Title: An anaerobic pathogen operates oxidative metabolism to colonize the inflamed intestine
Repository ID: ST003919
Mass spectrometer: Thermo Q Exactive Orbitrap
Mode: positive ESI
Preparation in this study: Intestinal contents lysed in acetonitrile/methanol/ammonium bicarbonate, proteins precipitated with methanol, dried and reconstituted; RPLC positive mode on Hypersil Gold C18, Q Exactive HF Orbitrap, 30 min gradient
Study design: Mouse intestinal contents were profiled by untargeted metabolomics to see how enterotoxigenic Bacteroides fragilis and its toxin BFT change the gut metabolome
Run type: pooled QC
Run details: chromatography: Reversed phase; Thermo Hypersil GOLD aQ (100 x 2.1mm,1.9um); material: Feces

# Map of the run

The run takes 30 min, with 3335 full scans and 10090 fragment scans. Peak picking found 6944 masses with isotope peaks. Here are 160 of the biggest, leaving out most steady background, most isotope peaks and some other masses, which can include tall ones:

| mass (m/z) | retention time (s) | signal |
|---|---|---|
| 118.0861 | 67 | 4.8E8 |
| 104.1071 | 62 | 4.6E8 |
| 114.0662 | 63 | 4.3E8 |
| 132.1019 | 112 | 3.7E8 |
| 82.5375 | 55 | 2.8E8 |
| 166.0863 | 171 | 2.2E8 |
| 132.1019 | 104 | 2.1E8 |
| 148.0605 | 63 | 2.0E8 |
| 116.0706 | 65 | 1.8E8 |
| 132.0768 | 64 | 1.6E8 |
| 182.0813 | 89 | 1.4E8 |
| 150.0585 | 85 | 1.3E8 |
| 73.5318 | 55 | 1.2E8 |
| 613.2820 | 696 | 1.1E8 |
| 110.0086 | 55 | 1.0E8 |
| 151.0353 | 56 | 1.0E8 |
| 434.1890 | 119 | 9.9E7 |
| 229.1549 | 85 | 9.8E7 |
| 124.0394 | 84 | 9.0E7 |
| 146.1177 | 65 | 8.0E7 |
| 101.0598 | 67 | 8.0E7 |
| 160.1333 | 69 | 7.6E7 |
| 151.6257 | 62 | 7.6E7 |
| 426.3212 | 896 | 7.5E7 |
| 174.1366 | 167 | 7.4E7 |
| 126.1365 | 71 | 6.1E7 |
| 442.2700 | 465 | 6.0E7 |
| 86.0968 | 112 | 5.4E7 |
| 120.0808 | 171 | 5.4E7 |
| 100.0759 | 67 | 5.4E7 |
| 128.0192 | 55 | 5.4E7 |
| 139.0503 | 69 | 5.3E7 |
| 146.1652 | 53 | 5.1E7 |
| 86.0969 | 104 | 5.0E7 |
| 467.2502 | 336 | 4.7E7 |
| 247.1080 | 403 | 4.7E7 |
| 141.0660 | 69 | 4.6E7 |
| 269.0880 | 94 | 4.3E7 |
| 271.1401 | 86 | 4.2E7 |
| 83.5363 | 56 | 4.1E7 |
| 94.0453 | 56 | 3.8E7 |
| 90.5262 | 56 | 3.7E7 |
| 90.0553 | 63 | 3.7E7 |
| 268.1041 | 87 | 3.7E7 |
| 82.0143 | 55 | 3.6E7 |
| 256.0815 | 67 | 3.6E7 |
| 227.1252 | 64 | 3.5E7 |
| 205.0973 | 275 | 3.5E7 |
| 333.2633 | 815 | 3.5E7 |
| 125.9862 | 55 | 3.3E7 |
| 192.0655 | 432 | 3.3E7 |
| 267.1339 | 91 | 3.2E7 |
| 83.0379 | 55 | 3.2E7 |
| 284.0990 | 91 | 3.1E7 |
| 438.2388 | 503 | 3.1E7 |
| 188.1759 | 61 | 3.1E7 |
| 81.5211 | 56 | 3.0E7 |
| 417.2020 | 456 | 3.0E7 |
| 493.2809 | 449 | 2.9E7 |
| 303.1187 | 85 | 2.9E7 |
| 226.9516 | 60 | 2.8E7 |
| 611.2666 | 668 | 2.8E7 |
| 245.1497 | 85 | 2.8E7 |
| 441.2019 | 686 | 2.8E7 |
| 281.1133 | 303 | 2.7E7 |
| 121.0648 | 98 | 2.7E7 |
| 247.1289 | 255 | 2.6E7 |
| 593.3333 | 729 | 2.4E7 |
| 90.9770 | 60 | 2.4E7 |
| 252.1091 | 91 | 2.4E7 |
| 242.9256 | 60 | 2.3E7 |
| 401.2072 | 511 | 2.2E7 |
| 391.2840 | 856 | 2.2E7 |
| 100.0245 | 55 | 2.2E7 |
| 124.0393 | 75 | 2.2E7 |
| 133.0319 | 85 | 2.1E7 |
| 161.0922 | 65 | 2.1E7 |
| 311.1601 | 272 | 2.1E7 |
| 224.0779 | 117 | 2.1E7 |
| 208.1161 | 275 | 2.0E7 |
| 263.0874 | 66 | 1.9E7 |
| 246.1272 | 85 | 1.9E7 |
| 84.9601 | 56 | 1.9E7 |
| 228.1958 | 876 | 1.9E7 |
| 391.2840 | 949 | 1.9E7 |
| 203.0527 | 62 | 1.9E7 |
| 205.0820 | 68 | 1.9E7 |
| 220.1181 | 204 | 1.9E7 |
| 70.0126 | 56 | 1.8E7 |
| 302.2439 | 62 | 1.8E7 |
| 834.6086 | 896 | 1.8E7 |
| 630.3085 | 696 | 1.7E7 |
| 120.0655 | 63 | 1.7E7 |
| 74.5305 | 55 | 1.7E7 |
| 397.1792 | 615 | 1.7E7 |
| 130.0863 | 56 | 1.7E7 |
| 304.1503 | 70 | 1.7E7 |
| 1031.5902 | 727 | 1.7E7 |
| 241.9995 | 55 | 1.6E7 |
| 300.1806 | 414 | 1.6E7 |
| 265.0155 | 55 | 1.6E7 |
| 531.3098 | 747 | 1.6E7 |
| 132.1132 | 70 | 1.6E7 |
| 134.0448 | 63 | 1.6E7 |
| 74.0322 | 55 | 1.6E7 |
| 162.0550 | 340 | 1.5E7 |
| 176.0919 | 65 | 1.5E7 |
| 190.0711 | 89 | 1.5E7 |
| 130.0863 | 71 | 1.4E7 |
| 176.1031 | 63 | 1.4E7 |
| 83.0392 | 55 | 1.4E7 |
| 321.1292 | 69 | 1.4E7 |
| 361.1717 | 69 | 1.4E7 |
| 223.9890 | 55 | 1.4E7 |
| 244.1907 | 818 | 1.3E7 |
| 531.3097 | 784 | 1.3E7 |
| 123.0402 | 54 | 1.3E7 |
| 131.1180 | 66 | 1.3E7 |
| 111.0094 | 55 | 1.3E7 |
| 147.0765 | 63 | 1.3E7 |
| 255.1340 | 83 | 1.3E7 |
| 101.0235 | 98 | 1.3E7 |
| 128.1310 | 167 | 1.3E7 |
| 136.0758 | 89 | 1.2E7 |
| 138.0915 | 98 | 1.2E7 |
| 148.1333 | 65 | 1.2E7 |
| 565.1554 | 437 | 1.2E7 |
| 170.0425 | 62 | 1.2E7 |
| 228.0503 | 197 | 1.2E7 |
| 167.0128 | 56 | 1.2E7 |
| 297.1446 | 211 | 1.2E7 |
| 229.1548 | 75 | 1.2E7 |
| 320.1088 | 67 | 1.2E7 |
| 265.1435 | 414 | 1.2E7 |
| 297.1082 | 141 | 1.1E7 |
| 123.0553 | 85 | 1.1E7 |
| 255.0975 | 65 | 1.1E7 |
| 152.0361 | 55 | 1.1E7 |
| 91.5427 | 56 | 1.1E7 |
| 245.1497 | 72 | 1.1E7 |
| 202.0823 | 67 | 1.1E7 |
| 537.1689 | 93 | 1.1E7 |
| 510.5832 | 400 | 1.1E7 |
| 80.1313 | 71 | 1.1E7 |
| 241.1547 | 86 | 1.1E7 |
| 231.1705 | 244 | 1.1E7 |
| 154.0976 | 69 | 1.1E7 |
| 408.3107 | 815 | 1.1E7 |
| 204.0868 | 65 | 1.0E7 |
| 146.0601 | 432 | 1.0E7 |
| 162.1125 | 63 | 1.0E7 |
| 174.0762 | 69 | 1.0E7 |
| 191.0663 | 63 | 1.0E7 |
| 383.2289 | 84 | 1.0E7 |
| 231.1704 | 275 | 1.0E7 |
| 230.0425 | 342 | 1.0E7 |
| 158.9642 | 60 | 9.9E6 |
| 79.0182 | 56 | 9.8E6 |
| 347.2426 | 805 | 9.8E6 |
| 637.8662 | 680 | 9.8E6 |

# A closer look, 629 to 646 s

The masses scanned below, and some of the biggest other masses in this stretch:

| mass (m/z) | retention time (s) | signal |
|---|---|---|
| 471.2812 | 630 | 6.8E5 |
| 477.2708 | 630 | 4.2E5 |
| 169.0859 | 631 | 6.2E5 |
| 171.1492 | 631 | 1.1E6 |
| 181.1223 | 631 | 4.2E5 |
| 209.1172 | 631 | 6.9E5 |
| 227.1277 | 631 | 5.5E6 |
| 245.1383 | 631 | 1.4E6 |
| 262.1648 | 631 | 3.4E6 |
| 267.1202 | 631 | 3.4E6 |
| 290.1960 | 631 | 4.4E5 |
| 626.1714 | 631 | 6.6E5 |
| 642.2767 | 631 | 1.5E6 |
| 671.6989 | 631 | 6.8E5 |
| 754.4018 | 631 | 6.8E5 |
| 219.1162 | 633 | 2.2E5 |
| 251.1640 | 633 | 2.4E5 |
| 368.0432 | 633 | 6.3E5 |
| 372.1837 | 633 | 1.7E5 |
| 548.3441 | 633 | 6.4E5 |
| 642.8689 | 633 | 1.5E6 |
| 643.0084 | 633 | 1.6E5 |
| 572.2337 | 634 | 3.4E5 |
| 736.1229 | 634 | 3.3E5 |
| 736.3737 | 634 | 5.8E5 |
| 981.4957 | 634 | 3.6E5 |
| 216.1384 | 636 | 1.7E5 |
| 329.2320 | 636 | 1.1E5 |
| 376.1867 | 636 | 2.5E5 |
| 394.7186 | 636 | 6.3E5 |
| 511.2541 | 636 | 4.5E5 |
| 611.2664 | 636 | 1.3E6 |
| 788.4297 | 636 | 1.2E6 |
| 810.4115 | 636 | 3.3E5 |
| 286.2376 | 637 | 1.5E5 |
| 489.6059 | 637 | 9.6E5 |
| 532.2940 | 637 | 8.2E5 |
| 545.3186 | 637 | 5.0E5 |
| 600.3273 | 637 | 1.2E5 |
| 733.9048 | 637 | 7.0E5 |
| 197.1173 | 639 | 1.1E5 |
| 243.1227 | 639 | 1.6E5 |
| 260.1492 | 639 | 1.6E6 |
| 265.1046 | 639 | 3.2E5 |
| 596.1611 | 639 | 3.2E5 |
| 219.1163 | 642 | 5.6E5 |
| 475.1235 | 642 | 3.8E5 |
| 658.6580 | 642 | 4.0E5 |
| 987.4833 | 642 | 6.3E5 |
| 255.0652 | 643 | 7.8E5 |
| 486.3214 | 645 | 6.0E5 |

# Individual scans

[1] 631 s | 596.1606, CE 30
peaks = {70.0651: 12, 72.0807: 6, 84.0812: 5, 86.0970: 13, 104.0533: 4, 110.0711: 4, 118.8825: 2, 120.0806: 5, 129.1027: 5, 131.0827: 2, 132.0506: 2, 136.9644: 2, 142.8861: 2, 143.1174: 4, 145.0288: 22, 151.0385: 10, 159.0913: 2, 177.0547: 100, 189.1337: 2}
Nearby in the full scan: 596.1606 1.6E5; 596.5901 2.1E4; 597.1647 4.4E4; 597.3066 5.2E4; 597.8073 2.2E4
The ion is C26H30NO15+. Confidence 0.96.
Assigned peaks: 145.0288: C9H5O2+; 151.0385: C8H7O3+; 177.0547: C10H9O3+

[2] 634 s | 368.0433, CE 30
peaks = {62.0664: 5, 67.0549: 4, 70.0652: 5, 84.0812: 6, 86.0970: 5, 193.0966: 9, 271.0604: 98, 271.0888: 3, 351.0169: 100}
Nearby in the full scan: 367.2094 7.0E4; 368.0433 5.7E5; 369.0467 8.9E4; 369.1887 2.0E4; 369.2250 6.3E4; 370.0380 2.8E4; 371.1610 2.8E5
The ion is C15H14NO8S+. Confidence 0.98.
Assigned peaks: 67.0549: C5H7+; 271.0604: C15H11O5+ loss of H3NO3S; 351.0169: C15H11O8S+ loss of NH3

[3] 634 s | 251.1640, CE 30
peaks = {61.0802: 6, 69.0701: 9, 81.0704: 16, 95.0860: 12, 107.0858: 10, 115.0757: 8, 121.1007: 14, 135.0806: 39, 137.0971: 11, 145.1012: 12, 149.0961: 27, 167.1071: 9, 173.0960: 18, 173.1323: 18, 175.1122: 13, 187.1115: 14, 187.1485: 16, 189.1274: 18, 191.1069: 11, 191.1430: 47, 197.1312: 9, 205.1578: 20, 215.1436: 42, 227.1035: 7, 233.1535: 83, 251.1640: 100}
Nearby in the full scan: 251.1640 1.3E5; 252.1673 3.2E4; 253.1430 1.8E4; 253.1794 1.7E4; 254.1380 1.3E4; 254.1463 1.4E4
The ion is C15H23O3+. Confidence 1.00.
Assigned peaks: 69.0701: C5H9+; 81.0704: C6H9+; 95.0860: C7H11+; 107.0858: C8H11+; 115.0757: C6H11O2+; 121.1007: C9H13+; 135.0806: C9H11O+; 137.0971: C9H13O+; 145.1012: C11H13+; 149.0961: C10H13O+; 167.1071: C10H15O2+ loss of C5H8O; 173.0960: C12H13O+; 173.1323: C13H17+ loss of C2H6O3; 175.1122: C12H15O+ loss of C3H8O2; 187.1115: C13H15O+; 187.1485: C14H19+ loss of CH2O2 + H2O; 189.1274: C13H17O+ loss of C2H6O2; 191.1069: C12H15O2+ loss of C3H8O; 191.1430: C13H19O+ loss of C2H4O2; 215.1436: C15H19O+ loss of 2 H2O; 233.1535: C15H21O2+ loss of H2O; 251.1640: C15H23O3+ precursor

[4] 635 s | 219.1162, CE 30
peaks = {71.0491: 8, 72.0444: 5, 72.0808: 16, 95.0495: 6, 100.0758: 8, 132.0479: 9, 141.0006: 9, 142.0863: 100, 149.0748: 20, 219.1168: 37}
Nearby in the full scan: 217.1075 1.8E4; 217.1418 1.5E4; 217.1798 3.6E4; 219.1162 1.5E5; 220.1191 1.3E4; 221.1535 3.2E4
Likely formula C9H18N2O2S ([M+H]+, ion C9H19N2O2S+). Confidence 0.96. Likely class: Carboxylic acids and derivatives.
Chance of each structure for C9H18N2O2S [M+H]+: CC(C)C(=O)NCCC(=O)NCCS (in silico): 0.16; N-[3-oxo-3-(2-sulfanylethylamino)propyl]butanamide, CCCC(=O)NCCC(=O)NCCS: 0.08; not listed: 0.76
Assigned peaks: 71.0491: C4H7O+; 72.0444: C3H6NO+; 72.0808: C4H10N+; 95.0495: C6H7O+; 100.0758: C5H10NO+; 132.0479: C5H10NOS+ loss of C4H9NO; 142.0863: C7H12NO2+ loss of C2H7NS; 149.0748: C5H13N2OS+ loss of C4H6O; 219.1168: C9H19N2O2S+ precursor

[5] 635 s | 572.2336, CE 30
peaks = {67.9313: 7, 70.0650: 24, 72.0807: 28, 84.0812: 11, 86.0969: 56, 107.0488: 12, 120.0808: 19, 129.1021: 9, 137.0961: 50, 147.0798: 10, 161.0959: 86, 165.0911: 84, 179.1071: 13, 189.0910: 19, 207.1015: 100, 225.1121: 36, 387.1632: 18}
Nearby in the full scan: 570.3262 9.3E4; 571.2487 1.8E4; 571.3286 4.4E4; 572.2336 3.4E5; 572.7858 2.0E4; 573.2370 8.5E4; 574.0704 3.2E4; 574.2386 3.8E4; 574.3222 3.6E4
The ion is C26H38NO13+. Confidence 0.99.
Assigned peaks: 107.0488: C7H7O+; 137.0961: C9H13O+; 147.0798: C10H11O+; 161.0959: C11H13O+; 165.0911: C10H13O2+; 179.1071: C11H15O2+; 189.0910: C12H13O2+; 207.1015: C12H15O3+; 225.1121: C12H17O4+

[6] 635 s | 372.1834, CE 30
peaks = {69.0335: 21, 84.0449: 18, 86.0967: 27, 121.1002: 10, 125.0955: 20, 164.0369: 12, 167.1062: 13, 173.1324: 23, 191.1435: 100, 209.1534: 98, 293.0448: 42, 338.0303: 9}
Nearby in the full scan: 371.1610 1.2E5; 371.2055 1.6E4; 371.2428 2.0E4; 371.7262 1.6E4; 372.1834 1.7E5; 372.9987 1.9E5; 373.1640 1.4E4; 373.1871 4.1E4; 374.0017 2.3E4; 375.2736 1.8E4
Likely formula C18H29NO5S ([M+H]+, ion C18H30NO5S+). Confidence 0.73. Likely class: Carboxylic acids and derivatives.
Assigned peaks: 69.0335: C4H5O+; 84.0449: C4H6NO+; 86.0967: C5H12N+; 125.0955: C8H13O+; 164.0369: C5H10NO3S+; 167.1062: C10H15O2+; 173.1324: C13H17+; 191.1435: C13H19O+; 209.1534: C13H21O2+

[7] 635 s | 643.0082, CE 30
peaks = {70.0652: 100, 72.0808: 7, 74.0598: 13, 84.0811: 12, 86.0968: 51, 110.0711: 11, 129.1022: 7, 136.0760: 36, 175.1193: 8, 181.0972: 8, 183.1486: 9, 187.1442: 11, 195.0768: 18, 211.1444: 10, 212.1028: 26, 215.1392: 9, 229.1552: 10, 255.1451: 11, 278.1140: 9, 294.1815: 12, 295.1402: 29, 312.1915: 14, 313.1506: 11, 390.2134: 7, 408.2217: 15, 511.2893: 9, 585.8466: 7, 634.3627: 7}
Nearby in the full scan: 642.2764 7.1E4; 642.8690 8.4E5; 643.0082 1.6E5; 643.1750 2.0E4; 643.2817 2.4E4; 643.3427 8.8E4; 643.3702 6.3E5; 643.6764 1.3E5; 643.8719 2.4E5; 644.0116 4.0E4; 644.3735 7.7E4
By mass alone: 136.0760 C8H10NO+, 129.1022 C6H13N2O+, 110.0711 C5H8N3+, 86.0968 C5H12N+, 84.0811 C5H10N+, 74.0598 C3H8NO+, 72.0808 C4H10N+, 70.0652 C4H8N+. No formula scored well. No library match. The spectrum may be mixed.

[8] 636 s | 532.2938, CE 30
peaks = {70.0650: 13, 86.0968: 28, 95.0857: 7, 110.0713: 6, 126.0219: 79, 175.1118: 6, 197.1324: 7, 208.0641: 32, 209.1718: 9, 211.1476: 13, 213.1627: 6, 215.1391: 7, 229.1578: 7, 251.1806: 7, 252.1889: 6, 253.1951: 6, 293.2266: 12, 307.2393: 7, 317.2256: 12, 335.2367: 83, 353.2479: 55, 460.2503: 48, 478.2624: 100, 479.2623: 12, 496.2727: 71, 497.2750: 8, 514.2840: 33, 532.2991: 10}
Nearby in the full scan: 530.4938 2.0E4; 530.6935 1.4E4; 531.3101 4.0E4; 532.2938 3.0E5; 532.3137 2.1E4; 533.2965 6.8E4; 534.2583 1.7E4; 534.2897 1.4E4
Likely formula C26H45NO8S ([M+H]+, ion C26H46NO8S+). Confidence 0.93. Likely class: Steroids and steroid derivatives.
Chance of each structure for C26H45NO8S [M+H]+: CC(CCC(=O)NCCS(=O)(=O)O)C1CCC2C3C(O)CC4C(O)C(O)CCC4(C)C3CC(O)C12C: 0.09; CC(CCC(=O)NCCS(=O)(=O)O)C1CCC2(O)C3C(O)CC4CC(O)CC(O)C4(C)C3CCC12C: 0.05; CC(CC(O)C(=O)NCCS(=O)(=O)O)C1CC(O)C2C3C(O)CC4CC(O)CCC4(C)C3CCC12C: 0.05; CC(CCC(=O)NCCS(=O)(=O)O)C1CCC2C3C(O)C(O)C4CC(O)CCC4(C)C3CC(O)C12C (in silico): 0.03; not listed: 0.78
Assigned peaks: 70.0650: C4H8N+; 86.0968: C5H12N+; 95.0857: C7H11+; 126.0219: C2H8NO3S+; 175.1118: C12H15O+; 197.1324: C15H17+; 208.0641: C7H14NO4S+; 211.1476: C16H19+; 251.1806: C19H23+; 253.1951: C19H25+; 317.2256: C24H29+; 335.2367: C24H31O+; 353.2479: C24H33O2+; 460.2503: C26H38NO4S+; 478.2624: C26H40NO5S+ loss of 3 H2O; 496.2727: C26H42NO6S+ loss of 2 H2O; 514.2840: C26H44NO7S+ loss of H2O; 532.2991: C26H46NO8S+ precursor

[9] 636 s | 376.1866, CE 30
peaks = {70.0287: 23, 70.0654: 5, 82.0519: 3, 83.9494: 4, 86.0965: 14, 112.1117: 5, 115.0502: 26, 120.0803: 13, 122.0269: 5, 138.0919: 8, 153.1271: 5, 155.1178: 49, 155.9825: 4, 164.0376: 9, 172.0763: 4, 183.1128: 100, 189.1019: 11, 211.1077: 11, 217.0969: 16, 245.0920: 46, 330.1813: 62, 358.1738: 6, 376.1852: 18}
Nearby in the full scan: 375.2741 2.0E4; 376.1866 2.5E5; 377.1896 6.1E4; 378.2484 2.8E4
The ion is C19H26N3O5+. Confidence 0.99.
Assigned peaks: 70.0287: C3H4NO+; 70.0654: C4H8N+; 86.0965: C5H12N+; 112.1117: C7H14N+; 115.0502: C4H7N2O2+; 120.0803: C8H10N+; 138.0919: C8H12NO+; 153.1271: C10H17O+; 155.1178: C8H15N2O+; 183.1128: C9H15N2O2+; 189.1019: C11H13N2O+; 211.1077: C10H15N2O3+; 217.0969: C12H13N2O2+; 245.0920: C13H13N2O3+; 330.1813: C18H24N3O3+ loss of CH2O2; 376.1852: C19H26N3O5+ precursor

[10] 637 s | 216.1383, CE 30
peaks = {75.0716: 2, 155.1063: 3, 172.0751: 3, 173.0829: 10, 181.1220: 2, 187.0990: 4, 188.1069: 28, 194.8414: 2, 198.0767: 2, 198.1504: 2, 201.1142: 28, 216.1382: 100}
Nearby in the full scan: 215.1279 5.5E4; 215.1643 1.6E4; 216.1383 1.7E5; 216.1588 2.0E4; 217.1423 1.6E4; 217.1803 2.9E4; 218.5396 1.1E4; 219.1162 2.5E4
Likely formula C14H17NO ([M+H]+, ion C14H18NO+). Confidence 0.90.
Chance of each structure for C14H17NO [M+H]+: 1-(4-ethoxyphenyl)-2,5-dimethylpyrrole, CCOc1ccc(-n2c(C)ccc2C)cc1: 0.07; 6-ethoxy-N,N-dimethylnaphthalen-1-amine, CCOc1ccc2c(N(C)C)cccc2c1: 0.03; not listed: 0.90
Assigned peaks: 172.0751: C11H10NO+ loss of C3H8; 173.0829: C11H11NO+•; 187.0990: C12H13NO+•; 188.1069: C12H14NO+ loss of C2H4; 201.1142: C13H15NO+•; 216.1382: C14H18NO+ precursor

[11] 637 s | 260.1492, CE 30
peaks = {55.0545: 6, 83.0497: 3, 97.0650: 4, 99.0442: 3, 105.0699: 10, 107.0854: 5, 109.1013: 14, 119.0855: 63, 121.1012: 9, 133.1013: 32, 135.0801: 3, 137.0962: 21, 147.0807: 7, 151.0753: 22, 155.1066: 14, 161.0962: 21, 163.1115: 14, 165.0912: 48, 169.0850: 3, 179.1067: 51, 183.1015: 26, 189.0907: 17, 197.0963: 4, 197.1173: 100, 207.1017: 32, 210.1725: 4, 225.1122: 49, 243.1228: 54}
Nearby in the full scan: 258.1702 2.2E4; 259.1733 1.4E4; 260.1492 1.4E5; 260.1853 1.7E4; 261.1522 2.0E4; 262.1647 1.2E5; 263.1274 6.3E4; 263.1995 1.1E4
The ion is C12H22NO5+. Confidence 1.00.
Assigned peaks: 55.0545: C4H7+; 97.0650: C6H9O+; 105.0699: C8H9+; 107.0854: C8H11+; 109.1013: C8H13+; 119.0855: C9H11+; 121.1012: C9H13+; 133.1013: C10H13+; 137.0962: C9H13O+; 147.0807: C10H11O+; 151.0753: C9H11O2+; 155.1066: C9H15O2+; 161.0962: C11H13O+; 163.1115: C11H15O+; 165.0912: C10H13O2+; 179.1067: C11H15O2+; 183.1015: C10H15O3+ loss of C2H7NO2; 189.0907: C12H13O2+; 197.1173: C11H17O3+ loss of CH5NO2; 207.1017: C12H15O3+ loss of 2 H2O + NH3; 225.1122: C12H17O4+ loss of H2O + NH3; 243.1228: C12H19O5+ loss of NH3

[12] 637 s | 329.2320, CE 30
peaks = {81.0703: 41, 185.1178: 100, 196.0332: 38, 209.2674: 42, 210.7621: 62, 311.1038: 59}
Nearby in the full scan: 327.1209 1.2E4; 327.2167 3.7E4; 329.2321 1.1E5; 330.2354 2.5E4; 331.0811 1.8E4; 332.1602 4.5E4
Ion formula probably C18H33O5+. Much of the strong signal is not assigned to this ion.

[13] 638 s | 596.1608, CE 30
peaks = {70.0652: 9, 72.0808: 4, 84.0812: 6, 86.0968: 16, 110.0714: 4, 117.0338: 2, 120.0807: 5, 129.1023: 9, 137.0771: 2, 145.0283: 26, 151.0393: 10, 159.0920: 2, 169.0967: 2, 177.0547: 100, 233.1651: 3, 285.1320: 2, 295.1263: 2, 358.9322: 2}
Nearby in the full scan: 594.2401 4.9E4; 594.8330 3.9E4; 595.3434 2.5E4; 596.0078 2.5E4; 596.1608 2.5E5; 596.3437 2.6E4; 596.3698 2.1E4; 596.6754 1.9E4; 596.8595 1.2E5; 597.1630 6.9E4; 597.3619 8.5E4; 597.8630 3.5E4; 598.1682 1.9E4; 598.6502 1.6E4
The ion is C26H30NO15+. Confidence 0.96.
Assigned peaks: 145.0283: C9H5O2+; 151.0393: C8H7O3+; 177.0547: C10H9O3+

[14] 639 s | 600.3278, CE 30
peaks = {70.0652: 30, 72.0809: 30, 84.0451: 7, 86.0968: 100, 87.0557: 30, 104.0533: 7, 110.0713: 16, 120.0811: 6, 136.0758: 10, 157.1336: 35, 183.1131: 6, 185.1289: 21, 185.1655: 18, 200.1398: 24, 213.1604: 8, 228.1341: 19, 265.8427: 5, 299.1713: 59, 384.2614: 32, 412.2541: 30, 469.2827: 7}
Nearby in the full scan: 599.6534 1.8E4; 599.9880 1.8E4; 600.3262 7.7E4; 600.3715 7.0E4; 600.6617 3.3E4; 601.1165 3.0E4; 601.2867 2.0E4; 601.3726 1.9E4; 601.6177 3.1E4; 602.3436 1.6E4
By mass alone: 157.1336 C8H17N2O+, 136.0758 C8H10NO+, 120.0811 C8H10N+, 110.0713 C5H8N3+, 87.0557 C3H7N2O+, 86.0968 C5H12N+, 72.0809 C4H10N+, 70.0652 C4H8N+. Candidate ion formulas, none certain: C32H46N3O8+, score 0.33. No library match. The spectrum may be mixed.

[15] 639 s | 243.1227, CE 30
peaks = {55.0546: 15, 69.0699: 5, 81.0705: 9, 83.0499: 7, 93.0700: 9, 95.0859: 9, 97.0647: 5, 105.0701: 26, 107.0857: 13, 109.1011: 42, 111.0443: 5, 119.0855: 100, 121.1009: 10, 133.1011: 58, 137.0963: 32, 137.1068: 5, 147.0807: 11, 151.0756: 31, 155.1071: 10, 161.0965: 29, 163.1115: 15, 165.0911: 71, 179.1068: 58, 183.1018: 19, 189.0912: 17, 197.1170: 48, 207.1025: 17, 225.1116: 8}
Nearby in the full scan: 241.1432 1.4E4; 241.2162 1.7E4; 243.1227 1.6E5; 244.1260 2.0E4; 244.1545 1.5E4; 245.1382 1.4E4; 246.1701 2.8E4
Elutes with scan 11, and the two masses fit one molecule, C12H18O5, as [M+NH4]+ there and [M+H]+ here. So this ion is probably C12H19O5+.
Assigned peaks: 55.0546: C4H7+; 69.0699: C5H9+; 81.0705: C6H9+; 83.0499: C5H7O+; 93.0700: C7H9+; 95.0859: C7H11+; 97.0647: C6H9O+; 105.0701: C8H9+; 107.0857: C8H11+; 109.1011: C8H13+; 111.0443: C6H7O2+; 119.0855: C9H11+; 121.1009: C9H13+; 133.1011: C10H13+; 137.0963: C9H13O+; 147.0807: C10H11O+; 151.0756: C9H11O2+ loss of C3H8O3; 155.1071: C9H15O2+ loss of C3H4O3; 161.0965: C11H13O+; 163.1115: C11H15O+ loss of CH4O4; 165.0911: C10H13O2+ loss of C2H6O3; 179.1068: C11H15O2+ loss of CH2O2 + H2O; 183.1018: C10H15O3+ loss of C2H4O2; 189.0912: C12H13O2+ loss of 3 H2O; 197.1170: C11H17O3+ loss of CH2O2; 207.1025: C12H15O3+ loss of 2 H2O; 225.1116: C12H17O4+ loss of H2O

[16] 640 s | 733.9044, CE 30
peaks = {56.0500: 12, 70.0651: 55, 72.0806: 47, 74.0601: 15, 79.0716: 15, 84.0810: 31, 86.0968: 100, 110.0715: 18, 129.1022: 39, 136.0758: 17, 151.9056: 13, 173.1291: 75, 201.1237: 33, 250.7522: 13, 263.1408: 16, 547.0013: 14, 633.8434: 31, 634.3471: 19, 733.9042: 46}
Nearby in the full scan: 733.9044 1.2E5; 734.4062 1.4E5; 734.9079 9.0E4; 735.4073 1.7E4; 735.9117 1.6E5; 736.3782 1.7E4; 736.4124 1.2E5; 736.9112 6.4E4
By mass alone: 173.1291 C8H17N2O2+, 136.0758 C8H10NO+, 129.1022 C6H13N2O+, 110.0715 C5H8N3+, 86.0968 C5H12N+, 84.0810 C5H10N+, 74.0601 C3H8NO+, 72.0806 C4H10N+, 70.0651 C4H8N+, 56.0500 C3H6N+. No formula scored well. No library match. The spectrum may be mixed.

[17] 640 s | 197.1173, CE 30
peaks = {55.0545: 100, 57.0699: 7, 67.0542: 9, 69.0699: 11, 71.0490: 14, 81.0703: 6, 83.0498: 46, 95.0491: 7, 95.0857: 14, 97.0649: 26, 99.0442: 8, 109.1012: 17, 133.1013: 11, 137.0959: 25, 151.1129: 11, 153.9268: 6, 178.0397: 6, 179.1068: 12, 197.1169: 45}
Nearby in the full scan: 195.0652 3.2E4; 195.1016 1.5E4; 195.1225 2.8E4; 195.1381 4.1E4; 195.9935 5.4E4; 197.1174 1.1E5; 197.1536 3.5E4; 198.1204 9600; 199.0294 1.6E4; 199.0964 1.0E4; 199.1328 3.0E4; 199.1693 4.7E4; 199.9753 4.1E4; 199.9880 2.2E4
Comes out with scan 11, which has this ion among its fragments, so it may be a piece broken off in the ion source. Without that clue: The ion is C11H17O3+. Confidence 0.96.
Assigned peaks: 55.0545: C4H7+; 57.0699: C4H9+; 67.0542: C5H7+; 69.0699: C5H9+; 71.0490: C4H7O+; 81.0703: C6H9+; 83.0498: C5H7O+; 95.0491: C6H7O+; 95.0857: C7H11+; 97.0649: C6H9O+; 99.0442: C5H7O2+ loss of C6H10O; 109.1012: C8H13+ loss of C3H4O3; 133.1013: C10H13+ loss of CH2O2 + H2O; 137.0959: C9H13O+ loss of C2H4O2; 179.1068: C11H15O2+ loss of H2O; 197.1169: C11H17O3+ precursor

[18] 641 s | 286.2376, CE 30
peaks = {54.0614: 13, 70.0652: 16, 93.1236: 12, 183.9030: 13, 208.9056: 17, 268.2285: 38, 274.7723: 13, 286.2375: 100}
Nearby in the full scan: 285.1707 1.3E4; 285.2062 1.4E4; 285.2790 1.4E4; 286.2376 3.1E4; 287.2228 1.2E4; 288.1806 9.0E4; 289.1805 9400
The ion is C16H32NO3+.

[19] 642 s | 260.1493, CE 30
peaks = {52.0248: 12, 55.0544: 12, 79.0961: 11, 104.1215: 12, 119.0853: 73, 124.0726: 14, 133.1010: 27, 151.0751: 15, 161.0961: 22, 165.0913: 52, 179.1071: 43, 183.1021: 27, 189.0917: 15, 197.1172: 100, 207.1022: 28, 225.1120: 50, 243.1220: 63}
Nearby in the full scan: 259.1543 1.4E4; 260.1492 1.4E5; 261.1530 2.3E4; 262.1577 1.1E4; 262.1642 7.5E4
The ion is C12H22NO5+. Confidence 1.00.
Assigned peaks: 55.0544: C4H7+; 119.0853: C9H11+; 133.1010: C10H13+; 151.0751: C9H11O2+; 161.0961: C11H13O+; 165.0913: C10H13O2+; 179.1071: C11H15O2+; 183.1021: C10H15O3+ loss of C2H7NO2; 189.0917: C12H13O2+; 197.1172: C11H17O3+ loss of CH5NO2; 207.1022: C12H15O3+ loss of 2 H2O + NH3; 225.1120: C12H17O4+ loss of H2O + NH3; 243.1220: C12H19O5+ loss of NH3

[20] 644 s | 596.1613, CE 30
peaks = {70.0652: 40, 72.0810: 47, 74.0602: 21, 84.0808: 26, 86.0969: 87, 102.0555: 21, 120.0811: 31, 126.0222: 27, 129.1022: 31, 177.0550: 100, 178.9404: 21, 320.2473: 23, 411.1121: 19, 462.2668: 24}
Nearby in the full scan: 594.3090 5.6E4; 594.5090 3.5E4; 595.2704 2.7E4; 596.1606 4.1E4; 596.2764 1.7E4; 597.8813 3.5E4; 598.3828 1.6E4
The ion is C26H30NO15+. This scan alone may not settle the call. Confidence 0.94.
Assigned peaks: 177.0550: C10H9O3+

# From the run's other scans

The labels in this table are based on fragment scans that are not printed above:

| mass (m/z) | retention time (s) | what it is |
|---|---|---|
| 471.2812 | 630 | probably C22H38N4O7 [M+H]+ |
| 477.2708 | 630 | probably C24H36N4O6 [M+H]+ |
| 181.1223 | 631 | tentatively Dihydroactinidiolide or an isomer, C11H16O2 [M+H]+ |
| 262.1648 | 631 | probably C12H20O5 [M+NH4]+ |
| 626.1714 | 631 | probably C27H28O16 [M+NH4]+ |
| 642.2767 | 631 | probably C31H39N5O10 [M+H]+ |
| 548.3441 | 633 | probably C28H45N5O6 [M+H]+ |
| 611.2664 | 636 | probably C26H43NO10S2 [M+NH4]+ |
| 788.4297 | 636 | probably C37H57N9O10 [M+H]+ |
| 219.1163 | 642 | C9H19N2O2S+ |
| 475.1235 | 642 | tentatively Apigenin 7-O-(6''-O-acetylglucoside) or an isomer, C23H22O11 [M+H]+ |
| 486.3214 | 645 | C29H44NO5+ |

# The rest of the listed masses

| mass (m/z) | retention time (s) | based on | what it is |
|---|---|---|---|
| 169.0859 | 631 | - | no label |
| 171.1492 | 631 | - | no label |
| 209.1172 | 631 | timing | probably [M+H-2H2O]+ of the molecule that gives 262.1648 (C12H20O5) |
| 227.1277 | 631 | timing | probably [M+H-H2O]+ of the molecule that gives 262.1648 (C12H20O5) |
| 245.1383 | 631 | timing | probably [M+H]+ of the molecule that gives 262.1648 (C12H20O5) |
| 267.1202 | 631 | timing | probably [M+Na]+ of the molecule that gives 262.1648 (C12H20O5) |
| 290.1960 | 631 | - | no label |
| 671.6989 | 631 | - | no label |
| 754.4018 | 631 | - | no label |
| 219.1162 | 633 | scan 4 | probably C9H18N2O2S [M+H]+ |
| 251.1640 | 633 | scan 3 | C15H23O3+ |
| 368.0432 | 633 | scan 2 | C15H14NO8S+ |
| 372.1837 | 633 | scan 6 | probably C18H29NO5S [M+H]+ |
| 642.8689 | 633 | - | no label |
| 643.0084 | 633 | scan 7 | no label |
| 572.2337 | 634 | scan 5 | C26H38NO13+ |
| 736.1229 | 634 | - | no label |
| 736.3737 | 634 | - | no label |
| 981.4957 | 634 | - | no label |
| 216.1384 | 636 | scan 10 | probably C14H17NO [M+H]+ |
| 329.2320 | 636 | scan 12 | tentatively C18H33O5+ (the spectrum may be mixed) |
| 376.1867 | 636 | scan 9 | C19H26N3O5+ |
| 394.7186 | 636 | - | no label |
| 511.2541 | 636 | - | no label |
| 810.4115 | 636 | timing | probably [M+Na]+ of the molecule that gives 788.4297 (C37H57N9O10) |
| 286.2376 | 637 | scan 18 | probably C16H32NO3+ |
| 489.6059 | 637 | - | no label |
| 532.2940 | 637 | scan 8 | probably C26H45NO8S [M+H]+ |
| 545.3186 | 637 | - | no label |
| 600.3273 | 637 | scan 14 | no label |
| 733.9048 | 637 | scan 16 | no label |
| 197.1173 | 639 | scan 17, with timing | C11H17O3+, probably an in-source fragment of the molecule that gives 260.1492 (C12H18O5) |
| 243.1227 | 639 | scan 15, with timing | probably [M+H]+ of the molecule that gives 260.1492 (C12H18O5) |
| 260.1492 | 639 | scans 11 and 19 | C12H22NO5+, which with 243.1227, 265.1046 and 197.1173 fits [M+NH4]+ of C12H18O5 |
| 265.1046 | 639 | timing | probably [M+Na]+ of the molecule that gives 260.1492 (C12H18O5) |
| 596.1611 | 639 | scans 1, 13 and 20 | C26H30NO15+ |
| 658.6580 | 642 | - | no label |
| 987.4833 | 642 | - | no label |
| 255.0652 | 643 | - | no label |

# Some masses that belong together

- At 631 s, 5 masses probably come from one molecule, C12H20O5: 262.1648 [M+NH4]+, 245.1383 [M+H]+, 267.1202 [M+Na]+, 227.1277 [M+H-H2O]+ and 209.1172 [M+H-2H2O]+.
- At 636 s, 2 masses probably come from one molecule, C37H57N9O10: 788.4297 [M+H]+ and 810.4115 [M+Na]+.
- At 639 s, 4 masses probably come from one molecule, C12H18O5: 260.1492 [M+NH4]+, 243.1227 [M+H]+, 265.1046 [M+Na]+ and 197.1173 fragment.